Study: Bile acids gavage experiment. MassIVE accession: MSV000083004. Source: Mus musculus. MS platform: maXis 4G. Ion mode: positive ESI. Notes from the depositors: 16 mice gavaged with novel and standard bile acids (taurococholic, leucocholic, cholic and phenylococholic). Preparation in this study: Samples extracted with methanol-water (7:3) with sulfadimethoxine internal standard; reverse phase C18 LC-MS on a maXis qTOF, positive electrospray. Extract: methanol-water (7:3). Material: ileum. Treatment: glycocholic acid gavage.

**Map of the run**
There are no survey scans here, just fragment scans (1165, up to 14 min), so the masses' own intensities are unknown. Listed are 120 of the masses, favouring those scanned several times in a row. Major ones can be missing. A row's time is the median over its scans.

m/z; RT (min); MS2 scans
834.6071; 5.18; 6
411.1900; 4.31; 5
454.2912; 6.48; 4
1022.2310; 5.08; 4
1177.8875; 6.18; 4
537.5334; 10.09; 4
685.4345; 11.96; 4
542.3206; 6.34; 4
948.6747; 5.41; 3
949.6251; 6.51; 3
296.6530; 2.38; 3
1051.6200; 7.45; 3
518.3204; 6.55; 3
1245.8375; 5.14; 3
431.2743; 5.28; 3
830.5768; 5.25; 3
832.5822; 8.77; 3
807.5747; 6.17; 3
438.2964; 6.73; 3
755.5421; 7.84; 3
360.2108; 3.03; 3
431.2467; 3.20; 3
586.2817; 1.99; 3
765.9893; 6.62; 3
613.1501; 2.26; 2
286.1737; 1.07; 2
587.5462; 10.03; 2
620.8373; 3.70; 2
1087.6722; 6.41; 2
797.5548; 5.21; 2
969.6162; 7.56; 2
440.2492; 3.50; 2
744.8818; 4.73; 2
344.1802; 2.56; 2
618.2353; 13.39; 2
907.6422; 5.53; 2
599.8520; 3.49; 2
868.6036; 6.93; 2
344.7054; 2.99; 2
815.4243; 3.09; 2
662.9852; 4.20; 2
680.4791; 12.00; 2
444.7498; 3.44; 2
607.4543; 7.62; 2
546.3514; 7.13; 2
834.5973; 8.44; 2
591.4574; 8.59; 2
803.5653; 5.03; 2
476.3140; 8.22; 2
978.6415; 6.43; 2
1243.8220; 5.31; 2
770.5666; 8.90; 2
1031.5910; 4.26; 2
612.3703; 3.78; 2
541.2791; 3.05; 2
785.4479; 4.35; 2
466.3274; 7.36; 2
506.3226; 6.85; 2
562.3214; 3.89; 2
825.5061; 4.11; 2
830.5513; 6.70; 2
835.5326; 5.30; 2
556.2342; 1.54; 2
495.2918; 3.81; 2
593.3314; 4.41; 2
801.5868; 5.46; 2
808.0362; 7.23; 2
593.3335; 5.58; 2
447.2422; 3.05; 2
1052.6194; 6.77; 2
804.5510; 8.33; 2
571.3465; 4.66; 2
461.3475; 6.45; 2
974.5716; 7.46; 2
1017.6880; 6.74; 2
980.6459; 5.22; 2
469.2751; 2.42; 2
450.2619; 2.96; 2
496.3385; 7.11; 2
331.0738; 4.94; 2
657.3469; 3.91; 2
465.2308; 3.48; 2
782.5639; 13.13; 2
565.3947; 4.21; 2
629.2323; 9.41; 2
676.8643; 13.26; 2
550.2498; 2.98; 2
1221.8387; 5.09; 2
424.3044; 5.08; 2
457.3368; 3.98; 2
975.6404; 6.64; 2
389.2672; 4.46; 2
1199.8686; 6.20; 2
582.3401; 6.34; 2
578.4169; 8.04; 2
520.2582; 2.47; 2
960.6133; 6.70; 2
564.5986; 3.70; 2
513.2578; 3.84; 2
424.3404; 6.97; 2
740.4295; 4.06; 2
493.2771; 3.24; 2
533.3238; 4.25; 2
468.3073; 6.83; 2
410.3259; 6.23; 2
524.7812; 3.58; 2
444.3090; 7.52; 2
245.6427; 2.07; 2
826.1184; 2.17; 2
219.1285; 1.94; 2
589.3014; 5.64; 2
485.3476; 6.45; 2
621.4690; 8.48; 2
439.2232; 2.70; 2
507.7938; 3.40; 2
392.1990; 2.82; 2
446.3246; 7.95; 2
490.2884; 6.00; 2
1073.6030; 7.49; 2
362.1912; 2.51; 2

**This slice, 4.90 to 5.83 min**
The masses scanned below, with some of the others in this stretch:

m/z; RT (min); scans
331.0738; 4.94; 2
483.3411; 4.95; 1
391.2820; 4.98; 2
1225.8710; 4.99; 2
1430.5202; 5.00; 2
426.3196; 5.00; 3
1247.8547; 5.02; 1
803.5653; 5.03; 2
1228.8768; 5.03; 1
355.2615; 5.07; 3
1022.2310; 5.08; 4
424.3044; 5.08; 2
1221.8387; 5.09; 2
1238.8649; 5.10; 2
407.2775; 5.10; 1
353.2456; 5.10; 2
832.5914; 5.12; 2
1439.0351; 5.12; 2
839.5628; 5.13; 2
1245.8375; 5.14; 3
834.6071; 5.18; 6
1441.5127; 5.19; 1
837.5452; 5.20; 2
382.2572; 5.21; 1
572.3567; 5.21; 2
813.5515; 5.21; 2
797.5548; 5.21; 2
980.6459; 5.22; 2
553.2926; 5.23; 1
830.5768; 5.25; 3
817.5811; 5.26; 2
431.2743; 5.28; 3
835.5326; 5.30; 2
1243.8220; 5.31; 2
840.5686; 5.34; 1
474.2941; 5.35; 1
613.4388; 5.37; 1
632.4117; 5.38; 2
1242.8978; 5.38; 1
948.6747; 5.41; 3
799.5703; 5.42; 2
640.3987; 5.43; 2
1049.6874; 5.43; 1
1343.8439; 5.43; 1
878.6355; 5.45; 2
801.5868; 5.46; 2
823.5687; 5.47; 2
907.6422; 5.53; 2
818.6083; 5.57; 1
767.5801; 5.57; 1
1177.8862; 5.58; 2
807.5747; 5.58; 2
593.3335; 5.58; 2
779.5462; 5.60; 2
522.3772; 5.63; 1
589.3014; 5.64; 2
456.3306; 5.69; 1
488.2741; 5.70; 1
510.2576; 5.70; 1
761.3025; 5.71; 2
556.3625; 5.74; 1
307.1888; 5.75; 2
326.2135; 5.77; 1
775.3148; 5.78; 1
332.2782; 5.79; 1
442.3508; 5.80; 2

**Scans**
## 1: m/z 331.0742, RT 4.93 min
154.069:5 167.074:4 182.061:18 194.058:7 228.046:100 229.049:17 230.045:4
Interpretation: Best ion formula, uncertain: C16H15N2O4S+. Estimated probability 0.64.
Peak formulas, by exact mass:
  230.045 C12H8NO4+
  228.046 C10H12O4S+•

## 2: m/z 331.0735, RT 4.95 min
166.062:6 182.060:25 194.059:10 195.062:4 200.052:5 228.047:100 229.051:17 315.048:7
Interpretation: Best ion formula, uncertain: C16H15N2O4S+. Estimated probability 0.64.
Peak formulas, by exact mass:
  228.047 C13H10NOS+
  200.052 C12H10NS+
  182.060 C12H8NO+

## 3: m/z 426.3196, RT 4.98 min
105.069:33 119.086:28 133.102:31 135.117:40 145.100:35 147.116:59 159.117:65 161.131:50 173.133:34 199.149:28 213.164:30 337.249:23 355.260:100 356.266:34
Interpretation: The ion is C24H44NO5+. Estimated probability 1.00. Class: Steroids and steroid derivatives.
Peak formulas, by exact mass:
  213.164 C16H21+
  199.149 C15H19+
  173.133 C13H17+
  161.131 C12H17+
  159.117 C12H15+
  147.116 C11H15+
  145.100 C11H13+
  135.117 C10H15+
  133.102 C10H13+
  119.086 C9H11+
  105.069 C8H9+

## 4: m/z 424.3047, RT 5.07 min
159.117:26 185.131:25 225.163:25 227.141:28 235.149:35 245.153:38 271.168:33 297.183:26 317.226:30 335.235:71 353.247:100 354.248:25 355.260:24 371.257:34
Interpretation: Tentatively 7-Ketodeoxycholic acid, CC(CCC(=O)O)C1CCC2C3C(=O)CC4CC(O)CCC4(C)C3CC(O)C12C (C24H38O5, [M+NH4]+).

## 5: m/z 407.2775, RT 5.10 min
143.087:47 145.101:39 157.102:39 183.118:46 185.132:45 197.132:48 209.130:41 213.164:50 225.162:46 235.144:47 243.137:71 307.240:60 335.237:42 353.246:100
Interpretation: Appears at about the same time as scan 4, and together they fit one molecule, C24H38O5, as [M+NH4]+ there and [M+H]+ here. Going by this scan only: Likely 3-alpha-7-beta-12-keto, CC(CCC(=O)O)C1CCC2C3C(O)CC4CC(O)CCC4(C)C3CC(=O)C12C (C24H38O5, [M+H]+).

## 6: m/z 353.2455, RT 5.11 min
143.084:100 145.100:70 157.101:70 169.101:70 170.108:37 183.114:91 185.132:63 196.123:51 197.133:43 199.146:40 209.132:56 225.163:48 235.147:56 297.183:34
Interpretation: The ion is C24H33O2+. Estimated probability 1.00. Class: Steroids and steroid derivatives. Possibly formed in the source.
Peak formulas, by exact mass:
  297.183 C20H25O2+
  235.147 C18H19+
  225.163 C17H21+
  209.132 C16H17+
  197.133 C15H17+
  185.132 C14H17+
  170.108 C13H14+•
  169.101 C13H13+
  157.101 C12H13+
  145.100 C11H13+

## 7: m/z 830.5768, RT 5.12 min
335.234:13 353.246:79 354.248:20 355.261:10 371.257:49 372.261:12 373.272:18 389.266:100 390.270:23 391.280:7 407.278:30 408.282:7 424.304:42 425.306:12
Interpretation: Likely 3-alpha-7-beta-12-keto, CC(CCC(=O)O)C1CCC2C3C(O)CC4CC(O)CCC4(C)C3CC(=O)C12C (C24H38O5, [2M+NH4]+). Estimated probability 0.72. Class: Steroids and steroid derivatives. Another ion of the same compound would help confirm this.
Peak formulas, by exact mass:
  424.304 C24H42NO5+
  407.278 C24H39O5+
  389.266 C24H37O4+
  373.272 C24H37O3+
  371.257 C24H35O3+
  355.261 C24H35O2+
  353.246 C24H33O2+

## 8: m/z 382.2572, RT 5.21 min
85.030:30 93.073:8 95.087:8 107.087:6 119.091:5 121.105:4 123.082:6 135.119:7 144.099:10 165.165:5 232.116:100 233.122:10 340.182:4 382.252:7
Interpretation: Best ion formula, uncertain: C21H36NO5+. This scan alone may not settle the call.

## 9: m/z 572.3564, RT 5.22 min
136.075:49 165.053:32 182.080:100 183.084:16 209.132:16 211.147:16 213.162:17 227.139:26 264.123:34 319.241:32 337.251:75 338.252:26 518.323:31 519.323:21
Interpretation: The ion is C33H50NO7+. Estimated probability 1.00. Class: Steroids and steroid derivatives.
Peak formulas, by exact mass:
  518.323 C30H46O7+•
  337.251 C24H33O+
  319.241 C24H31+
  264.123 C14H18NO4+
  211.147 C16H19+
  209.132 C16H17+
  136.075 C8H10NO+

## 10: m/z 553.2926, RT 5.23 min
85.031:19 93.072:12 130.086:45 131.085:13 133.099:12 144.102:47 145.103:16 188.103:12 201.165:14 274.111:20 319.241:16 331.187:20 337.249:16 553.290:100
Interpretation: Low-mass fragments fit 144.102 C7H14NO2+, 131.085 C10H11+. Formula: undetermined. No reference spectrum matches.

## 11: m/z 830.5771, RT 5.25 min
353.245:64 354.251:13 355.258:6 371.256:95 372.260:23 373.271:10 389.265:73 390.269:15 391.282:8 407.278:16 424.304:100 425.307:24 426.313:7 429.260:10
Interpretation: Tentatively 3-alpha-7-beta-12-keto, CC(CCC(=O)O)C1CCC2C3C(O)CC4CC(O)CCC4(C)C3CC(=O)C12C (C24H38O5, [2M+NH4]+). Another ion of the same compound would help confirm this. Estimated probability 0.55.
Peak formulas, by exact mass:
  429.260 C33H33+
  424.304 C24H42NO5+
  407.278 C24H39O5+
  373.271 C24H37O3+
  371.256 C24H35O3+

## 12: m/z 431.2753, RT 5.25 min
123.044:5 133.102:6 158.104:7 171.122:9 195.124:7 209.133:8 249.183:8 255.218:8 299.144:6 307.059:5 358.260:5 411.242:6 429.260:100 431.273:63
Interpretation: Best ion formula, uncertain: C24H40NaO5+. This scan alone may not settle the call.

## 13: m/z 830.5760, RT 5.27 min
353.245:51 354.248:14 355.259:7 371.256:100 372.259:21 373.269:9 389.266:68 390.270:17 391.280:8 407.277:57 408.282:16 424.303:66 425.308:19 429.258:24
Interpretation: Tentatively 3-alpha-7-beta-12-keto, CC(CCC(=O)O)C1CCC2C3C(O)CC4CC(O)CCC4(C)C3CC(=O)C12C (C24H38O5, [2M+NH4]+). Another ion of the same compound would help confirm this. Estimated probability 0.51.
Peak formulas, by exact mass:
  429.258 C33H33+
  407.277 C24H39O5+
  389.266 C24H37O4+
  371.256 C24H35O3+
  353.245 C24H33O2+

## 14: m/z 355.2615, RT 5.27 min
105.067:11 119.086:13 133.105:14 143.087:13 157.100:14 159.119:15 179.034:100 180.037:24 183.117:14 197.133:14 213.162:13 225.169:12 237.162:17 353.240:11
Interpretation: Best ion formula, uncertain: C24H35O2+. Possibly formed in the source. Much of the strong signal is not assigned to this ion.

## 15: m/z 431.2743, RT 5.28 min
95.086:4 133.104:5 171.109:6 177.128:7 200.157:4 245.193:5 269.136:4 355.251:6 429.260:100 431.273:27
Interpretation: Best ion formula, uncertain: C24H40NaO5+. This scan alone may not settle the call.

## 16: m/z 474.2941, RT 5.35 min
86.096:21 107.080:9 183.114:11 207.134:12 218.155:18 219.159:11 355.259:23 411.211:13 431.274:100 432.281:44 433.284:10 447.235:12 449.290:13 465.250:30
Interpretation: Low-mass fragments fit 86.096 C5H12N+. Possible markers: 86.096 (leucine or isoleucine immonium). Formula: undetermined. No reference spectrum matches.

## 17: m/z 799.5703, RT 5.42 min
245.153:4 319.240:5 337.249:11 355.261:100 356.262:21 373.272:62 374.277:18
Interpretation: Best ion formula, uncertain: C48H79O9+. Another ion of the same compound would help confirm this. Estimated probability 0.73.
Peak formulas, by exact mass:
  373.272 C24H37O3+
  355.261 C24H35O2+
  245.153 C16H21O2+

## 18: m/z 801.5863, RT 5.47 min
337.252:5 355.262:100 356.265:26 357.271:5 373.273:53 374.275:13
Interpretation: Best ion formula, uncertain: C48H81O9+. This scan alone may not settle the call. Estimated probability 0.70.
Peak formulas, by exact mass:
  373.273 C24H37O3+
  355.262 C24H35O2+
  337.252 C24H33O+

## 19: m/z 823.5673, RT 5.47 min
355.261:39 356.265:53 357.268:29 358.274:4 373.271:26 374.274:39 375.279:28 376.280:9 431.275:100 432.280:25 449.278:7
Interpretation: Best ion formula, uncertain: C48H80NaO9+. Another ion of the same compound would help confirm this.

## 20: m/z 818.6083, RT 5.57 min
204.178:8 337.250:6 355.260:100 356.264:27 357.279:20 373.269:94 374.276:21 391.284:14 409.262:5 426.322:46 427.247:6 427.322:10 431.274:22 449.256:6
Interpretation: Best ion formula, uncertain: C48H84NO9+. Another ion of the same compound would help confirm this.

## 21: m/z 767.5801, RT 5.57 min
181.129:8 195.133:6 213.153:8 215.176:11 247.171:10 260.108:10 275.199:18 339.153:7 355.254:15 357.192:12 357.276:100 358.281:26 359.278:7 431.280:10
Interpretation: Best ion formula, uncertain: C48H79O7+. The call may need more than this one scan.

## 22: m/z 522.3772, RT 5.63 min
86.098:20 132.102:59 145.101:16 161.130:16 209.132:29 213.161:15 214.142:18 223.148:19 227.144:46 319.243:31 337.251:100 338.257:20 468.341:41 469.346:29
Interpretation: The ion is C30H52NO6+. Another ion of the same compound would help confirm this.

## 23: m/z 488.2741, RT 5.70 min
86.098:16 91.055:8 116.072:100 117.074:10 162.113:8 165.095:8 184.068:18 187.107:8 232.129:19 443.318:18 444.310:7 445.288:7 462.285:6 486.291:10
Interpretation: Low-mass fragments fit 162.113 C7H16NO3+, 91.055 C7H7+. Formula: undetermined. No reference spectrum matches.

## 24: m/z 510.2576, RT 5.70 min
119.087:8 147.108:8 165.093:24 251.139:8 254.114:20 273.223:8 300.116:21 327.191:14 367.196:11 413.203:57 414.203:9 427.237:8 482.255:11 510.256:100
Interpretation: Formula: undetermined. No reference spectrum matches.

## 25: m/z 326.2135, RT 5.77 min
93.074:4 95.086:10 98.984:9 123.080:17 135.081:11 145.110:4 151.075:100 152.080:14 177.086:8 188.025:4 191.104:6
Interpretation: Best ion formula, uncertain: C18H32NO2S+. Estimated probability 0.73.
Peak formulas, by exact mass:
  151.075 C9H11O2+
  135.081 C9H11O+
  123.080 C8H11O+
  95.086 C7H11+

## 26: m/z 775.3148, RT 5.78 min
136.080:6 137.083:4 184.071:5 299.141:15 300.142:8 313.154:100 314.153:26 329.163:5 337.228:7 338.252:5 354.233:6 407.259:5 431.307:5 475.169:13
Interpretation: Likely formula C40H46N4O12 ([M+H]+, ion C40H47N4O12+). Estimated probability 0.78. Class: Tetrapyrroles and derivatives.
Peak formulas, by exact mass:
  431.307 C29H39N2O+
  407.259 C27H35O3+
  337.228 C22H29N2O+
  329.163 C22H21N2O+
  314.153 C22H20NO+
  313.154 C18H21N2O3+
  184.071 C7H10N3O3+
  137.083 C6H9N4+

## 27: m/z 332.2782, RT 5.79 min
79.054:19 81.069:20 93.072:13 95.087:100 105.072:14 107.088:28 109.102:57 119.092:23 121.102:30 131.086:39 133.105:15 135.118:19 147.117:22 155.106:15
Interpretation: Best ion formula, uncertain: C18H38NO4+. Another ion of the same compound would help confirm this. Estimated probability 0.79.
Peak formulas, by exact mass:
  155.106 C9H15O2+
  147.117 C11H15+
  131.086 C10H11+
  121.102 C9H13+
  109.102 C8H13+
  95.087 C7H11+
  81.069 C6H9+
  79.054 C6H7+

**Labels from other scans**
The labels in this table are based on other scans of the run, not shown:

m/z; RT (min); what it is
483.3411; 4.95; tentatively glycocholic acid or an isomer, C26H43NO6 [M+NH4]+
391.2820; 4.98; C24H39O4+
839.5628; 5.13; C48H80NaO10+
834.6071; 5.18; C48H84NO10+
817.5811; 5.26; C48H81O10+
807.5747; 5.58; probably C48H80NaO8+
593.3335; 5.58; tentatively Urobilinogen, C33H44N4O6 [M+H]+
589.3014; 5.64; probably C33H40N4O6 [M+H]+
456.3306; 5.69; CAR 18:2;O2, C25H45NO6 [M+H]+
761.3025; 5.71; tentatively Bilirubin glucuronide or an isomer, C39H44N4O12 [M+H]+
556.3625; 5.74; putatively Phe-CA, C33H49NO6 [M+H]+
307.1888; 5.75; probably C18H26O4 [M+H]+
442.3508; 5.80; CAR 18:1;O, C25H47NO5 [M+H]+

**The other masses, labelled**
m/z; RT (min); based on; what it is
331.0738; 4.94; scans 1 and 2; tentatively C16H15N2O4S+
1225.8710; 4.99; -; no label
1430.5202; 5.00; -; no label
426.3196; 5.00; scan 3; C24H44NO5+
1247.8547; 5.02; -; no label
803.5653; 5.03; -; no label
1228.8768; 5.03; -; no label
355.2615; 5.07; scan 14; tentatively C24H35O2+ (the spectrum may be mixed)
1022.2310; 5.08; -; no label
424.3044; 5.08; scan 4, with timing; tentatively 7-Ketodeoxycholic acid, C24H38O5 [M+NH4]+, though it may just be [M+NH4]+ of the molecule that gives 407.2775 (likely 3-alpha-7-beta-12-keto)
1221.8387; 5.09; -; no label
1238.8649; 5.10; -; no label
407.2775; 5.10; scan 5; likely 3-alpha-7-beta-12-keto, C24H38O5 [M+H]+
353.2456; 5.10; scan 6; C24H33O2+
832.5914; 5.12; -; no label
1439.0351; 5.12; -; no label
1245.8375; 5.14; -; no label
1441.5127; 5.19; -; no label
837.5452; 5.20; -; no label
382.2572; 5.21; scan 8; tentatively C21H36NO5+
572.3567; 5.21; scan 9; C33H50NO7+
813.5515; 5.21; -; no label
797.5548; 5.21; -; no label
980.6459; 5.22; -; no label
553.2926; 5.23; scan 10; no label
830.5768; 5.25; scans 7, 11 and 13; likely 3-alpha-7-beta-12-keto, C24H38O5 [2M+NH4]+
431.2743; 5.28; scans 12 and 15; tentatively C24H40NaO5+
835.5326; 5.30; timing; probably [2M+Na]+ of the molecule that gives 830.5768 (likely 3-alpha-7-beta-12-keto)
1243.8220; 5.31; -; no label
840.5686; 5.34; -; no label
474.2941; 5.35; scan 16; no label
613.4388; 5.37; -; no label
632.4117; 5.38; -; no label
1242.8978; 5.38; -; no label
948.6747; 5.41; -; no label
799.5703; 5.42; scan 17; tentatively C48H79O9+
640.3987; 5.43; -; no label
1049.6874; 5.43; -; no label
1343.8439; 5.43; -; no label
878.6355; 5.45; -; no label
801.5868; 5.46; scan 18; tentatively C48H81O9+
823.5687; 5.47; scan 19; tentatively C48H80NaO9+
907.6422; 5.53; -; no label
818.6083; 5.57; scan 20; tentatively C48H84NO9+
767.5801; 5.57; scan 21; tentatively C48H79O7+
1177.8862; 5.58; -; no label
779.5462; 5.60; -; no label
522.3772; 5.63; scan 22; probably C30H52NO6+
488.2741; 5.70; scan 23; no label
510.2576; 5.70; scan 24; no label
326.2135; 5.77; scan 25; tentatively C18H32NO2S+
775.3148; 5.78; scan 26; probably C40H46N4O12 [M+H]+
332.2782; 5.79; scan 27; tentatively C18H38NO4+

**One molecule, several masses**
- At 5.25 min, 2 masses probably come from one molecule, likely 3-alpha-7-beta-12-keto (C24H38O5): 830.5768 [2M+NH4]+ and 835.5326 [2M+Na]+.